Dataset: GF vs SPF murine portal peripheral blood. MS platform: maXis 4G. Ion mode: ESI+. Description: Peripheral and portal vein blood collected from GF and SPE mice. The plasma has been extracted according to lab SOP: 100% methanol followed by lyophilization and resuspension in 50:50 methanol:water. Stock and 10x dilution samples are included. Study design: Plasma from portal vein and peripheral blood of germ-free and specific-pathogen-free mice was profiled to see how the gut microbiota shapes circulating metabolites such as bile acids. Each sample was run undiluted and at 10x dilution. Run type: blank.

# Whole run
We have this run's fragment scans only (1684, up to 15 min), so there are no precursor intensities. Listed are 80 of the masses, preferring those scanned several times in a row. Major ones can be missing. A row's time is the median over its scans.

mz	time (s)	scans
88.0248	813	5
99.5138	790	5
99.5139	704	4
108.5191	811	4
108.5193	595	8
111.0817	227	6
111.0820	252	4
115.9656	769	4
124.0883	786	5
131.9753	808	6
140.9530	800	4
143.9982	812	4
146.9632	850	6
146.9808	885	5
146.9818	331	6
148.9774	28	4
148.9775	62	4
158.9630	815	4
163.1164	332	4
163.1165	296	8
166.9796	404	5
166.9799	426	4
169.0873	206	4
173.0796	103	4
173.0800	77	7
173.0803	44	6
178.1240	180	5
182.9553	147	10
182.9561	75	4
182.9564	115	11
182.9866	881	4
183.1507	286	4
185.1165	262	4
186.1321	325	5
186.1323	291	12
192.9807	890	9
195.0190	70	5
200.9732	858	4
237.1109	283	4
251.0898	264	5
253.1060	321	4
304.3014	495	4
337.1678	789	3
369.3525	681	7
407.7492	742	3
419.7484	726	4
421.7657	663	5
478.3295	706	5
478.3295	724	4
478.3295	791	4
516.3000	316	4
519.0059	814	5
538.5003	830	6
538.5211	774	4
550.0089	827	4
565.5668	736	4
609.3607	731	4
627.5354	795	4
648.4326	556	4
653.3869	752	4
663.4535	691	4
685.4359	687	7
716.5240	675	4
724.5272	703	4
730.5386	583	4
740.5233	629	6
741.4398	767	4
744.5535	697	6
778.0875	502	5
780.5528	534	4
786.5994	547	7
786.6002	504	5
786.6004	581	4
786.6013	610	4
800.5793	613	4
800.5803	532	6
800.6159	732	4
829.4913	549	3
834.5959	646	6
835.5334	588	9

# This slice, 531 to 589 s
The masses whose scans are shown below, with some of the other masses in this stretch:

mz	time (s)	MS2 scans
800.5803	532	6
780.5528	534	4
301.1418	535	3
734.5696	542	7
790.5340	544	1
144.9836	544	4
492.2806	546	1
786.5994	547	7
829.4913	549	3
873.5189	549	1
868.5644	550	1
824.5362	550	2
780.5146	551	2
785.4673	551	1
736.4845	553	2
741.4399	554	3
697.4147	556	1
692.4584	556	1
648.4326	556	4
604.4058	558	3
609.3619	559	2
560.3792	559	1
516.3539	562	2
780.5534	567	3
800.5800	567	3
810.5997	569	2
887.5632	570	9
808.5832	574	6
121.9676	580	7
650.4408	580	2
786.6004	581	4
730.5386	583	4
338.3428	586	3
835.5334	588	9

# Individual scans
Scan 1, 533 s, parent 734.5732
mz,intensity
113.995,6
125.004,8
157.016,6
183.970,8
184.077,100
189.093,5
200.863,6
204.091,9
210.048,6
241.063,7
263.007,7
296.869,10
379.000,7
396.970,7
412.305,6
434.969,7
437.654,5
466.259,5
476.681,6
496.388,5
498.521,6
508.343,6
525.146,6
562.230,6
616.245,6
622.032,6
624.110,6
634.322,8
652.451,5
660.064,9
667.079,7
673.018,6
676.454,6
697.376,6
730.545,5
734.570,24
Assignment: Ion formula probably C40H81NO8P+. Likely class: Glycerophospholipids.

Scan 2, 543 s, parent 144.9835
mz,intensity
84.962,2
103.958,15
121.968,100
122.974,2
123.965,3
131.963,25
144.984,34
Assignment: Ion formula probably C5H2N2NaS+. This spectrum alone may not be enough to confirm it. Much of the strong signal is not assigned to this ion.

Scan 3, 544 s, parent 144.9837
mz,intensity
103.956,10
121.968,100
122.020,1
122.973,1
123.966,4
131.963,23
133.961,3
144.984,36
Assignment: Ion formula probably C5H2N2NaS+. This spectrum alone may not be enough to confirm it. Much of the strong signal is not assigned to this ion.

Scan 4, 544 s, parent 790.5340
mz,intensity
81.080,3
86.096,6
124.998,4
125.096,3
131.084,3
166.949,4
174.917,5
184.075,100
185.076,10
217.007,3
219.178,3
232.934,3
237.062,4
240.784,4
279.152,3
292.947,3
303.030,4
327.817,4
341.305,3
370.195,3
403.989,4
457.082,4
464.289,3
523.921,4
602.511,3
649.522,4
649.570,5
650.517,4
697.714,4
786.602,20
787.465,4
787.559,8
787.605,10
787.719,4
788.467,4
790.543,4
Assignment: Ion formula probably C45H77NO8P+.

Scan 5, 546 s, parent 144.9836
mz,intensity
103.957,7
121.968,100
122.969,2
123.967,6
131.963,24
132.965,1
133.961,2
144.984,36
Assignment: Ion formula probably C5H2N2NaS+. This spectrum alone may not be enough to confirm it. Much of the strong signal is not assigned to this ion.

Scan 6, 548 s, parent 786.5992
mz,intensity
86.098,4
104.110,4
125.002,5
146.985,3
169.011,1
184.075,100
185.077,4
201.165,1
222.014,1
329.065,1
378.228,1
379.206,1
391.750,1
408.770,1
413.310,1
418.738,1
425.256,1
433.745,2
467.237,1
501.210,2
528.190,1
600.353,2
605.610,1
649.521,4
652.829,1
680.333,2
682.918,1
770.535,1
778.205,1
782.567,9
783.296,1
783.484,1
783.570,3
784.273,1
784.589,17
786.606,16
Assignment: Ion formula C44H85NO8P+; adduct and structure open. Likely class: Glycerophospholipids. A better scan would help confirm this.

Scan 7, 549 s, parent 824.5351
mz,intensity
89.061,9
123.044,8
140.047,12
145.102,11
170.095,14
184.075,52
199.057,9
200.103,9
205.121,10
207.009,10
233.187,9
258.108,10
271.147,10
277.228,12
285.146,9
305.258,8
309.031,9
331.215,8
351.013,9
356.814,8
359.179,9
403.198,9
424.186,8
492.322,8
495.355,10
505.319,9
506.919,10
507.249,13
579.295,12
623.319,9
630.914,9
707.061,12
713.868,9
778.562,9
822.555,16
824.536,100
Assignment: Formula: undetermined. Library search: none.

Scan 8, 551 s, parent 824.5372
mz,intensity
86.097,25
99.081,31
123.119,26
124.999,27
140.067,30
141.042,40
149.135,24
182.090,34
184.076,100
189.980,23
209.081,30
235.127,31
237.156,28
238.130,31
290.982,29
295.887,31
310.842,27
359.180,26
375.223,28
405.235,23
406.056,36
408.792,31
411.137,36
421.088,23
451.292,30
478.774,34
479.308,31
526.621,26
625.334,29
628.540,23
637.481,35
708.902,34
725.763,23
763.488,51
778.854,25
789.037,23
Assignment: Formula: undetermined. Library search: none.

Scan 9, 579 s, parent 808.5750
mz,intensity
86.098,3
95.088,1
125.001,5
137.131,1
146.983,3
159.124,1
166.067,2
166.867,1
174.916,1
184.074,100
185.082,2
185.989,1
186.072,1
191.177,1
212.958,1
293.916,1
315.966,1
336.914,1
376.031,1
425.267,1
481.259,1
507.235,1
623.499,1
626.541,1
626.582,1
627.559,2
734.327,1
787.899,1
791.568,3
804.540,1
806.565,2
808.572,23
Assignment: C42H83NO11P+; most likely C42H82NO11P as [M+H]+. No structure assigned. Likely class: Glycerophospholipids.

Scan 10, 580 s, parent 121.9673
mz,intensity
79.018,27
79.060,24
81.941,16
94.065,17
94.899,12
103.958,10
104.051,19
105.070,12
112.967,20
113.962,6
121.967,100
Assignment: Reads as inorganic or metal-containing ion. A better scan would help confirm this.

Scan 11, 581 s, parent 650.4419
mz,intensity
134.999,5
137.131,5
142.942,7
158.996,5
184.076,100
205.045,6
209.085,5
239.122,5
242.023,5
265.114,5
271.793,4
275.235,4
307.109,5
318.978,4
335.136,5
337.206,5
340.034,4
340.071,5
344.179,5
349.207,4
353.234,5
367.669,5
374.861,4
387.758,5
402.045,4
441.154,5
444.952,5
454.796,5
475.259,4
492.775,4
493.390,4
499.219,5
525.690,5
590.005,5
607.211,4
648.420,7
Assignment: Tentatively the lipid PC 25:1;O (C33H64NO9P, [M+H]+).

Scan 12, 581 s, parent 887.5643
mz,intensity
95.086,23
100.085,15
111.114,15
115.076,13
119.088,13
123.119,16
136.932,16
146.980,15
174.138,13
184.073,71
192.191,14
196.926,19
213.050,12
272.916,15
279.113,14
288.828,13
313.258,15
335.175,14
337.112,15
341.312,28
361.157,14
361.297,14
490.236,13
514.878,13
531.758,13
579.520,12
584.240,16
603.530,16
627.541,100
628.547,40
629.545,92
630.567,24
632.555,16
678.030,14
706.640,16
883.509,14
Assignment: Formula: undetermined. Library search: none.

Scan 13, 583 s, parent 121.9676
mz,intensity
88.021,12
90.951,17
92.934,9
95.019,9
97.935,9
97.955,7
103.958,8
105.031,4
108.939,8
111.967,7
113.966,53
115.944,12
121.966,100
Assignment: Reads as inorganic or metal-containing ion. A better scan would help confirm this.

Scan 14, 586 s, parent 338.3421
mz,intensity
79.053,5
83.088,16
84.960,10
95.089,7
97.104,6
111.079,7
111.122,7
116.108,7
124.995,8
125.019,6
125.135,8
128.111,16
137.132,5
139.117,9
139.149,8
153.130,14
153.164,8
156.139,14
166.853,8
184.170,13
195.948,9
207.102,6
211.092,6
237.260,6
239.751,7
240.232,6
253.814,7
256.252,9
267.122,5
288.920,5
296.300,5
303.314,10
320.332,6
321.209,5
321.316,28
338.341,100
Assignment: Formula: undetermined. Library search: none.

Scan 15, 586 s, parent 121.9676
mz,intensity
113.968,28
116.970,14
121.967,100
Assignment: Reads as inorganic or metal-containing ion. A better scan would help confirm this.

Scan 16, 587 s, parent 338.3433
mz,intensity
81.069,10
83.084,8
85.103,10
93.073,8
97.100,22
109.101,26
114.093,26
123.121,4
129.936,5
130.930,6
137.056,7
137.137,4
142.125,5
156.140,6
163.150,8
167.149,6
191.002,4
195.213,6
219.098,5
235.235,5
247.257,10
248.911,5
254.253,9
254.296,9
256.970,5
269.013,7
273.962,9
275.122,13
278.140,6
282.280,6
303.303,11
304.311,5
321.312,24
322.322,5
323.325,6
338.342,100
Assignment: Ion formula C22H44NO+; adduct and structure open. A better scan would help confirm this.

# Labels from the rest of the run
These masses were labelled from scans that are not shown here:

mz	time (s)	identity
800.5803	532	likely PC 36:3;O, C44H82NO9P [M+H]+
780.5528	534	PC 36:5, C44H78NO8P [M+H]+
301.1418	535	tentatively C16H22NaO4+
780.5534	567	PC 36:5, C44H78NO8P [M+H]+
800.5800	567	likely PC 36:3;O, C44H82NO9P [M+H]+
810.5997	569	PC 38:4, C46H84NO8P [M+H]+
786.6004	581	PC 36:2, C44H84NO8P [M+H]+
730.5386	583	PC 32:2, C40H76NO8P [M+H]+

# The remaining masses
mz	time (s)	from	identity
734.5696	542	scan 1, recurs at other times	tentatively C40H81NO8P+ (perhaps background, or a peak's tail)
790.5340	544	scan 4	tentatively C45H77NO8P+
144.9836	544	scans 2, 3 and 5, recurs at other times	tentatively C5H2N2NaS+ (the spectrum may be mixed) (perhaps background, or a peak's tail)
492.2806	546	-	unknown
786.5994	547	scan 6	probably C44H85NO8P+
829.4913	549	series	probably a PEG-type polymer or detergent, in a series with steps of C2H4O
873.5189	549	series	probably a PEG-type polymer or detergent, in a series with steps of C2H4O
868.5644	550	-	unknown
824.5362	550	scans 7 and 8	unknown
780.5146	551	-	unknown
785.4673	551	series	probably a PEG-type polymer or detergent, in a series with steps of C2H4O
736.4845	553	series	probably a PEG-type polymer or detergent, in a series with steps of C2H4O
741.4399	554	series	probably a PEG-type polymer or detergent, in a series with steps of C2H4O
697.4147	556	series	probably a PEG-type polymer or detergent, in a series with steps of C2H4O
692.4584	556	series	probably a PEG-type polymer or detergent, in a series with steps of C2H4O
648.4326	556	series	probably a PEG-type polymer or detergent, in a series with steps of C2H4O
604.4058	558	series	probably a PEG-type polymer or detergent, in a series with steps of C2H4O
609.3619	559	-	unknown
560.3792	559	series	probably a PEG-type polymer or detergent, in a series with steps of C2H4O
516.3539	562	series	probably a PEG-type polymer or detergent, in a series with steps of C2H4O
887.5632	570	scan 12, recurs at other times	unknown (perhaps background, or a peak's tail)
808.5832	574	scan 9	probably C42H82NO11P [M+H]+
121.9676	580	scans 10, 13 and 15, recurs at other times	probably an inorganic or metal-containing ion (perhaps background, or a peak's tail)
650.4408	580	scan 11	tentatively PC 25:1;O, C33H64NO9P [M+H]+
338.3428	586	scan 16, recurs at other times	probably C22H44NO+ (perhaps background, or a peak's tail)
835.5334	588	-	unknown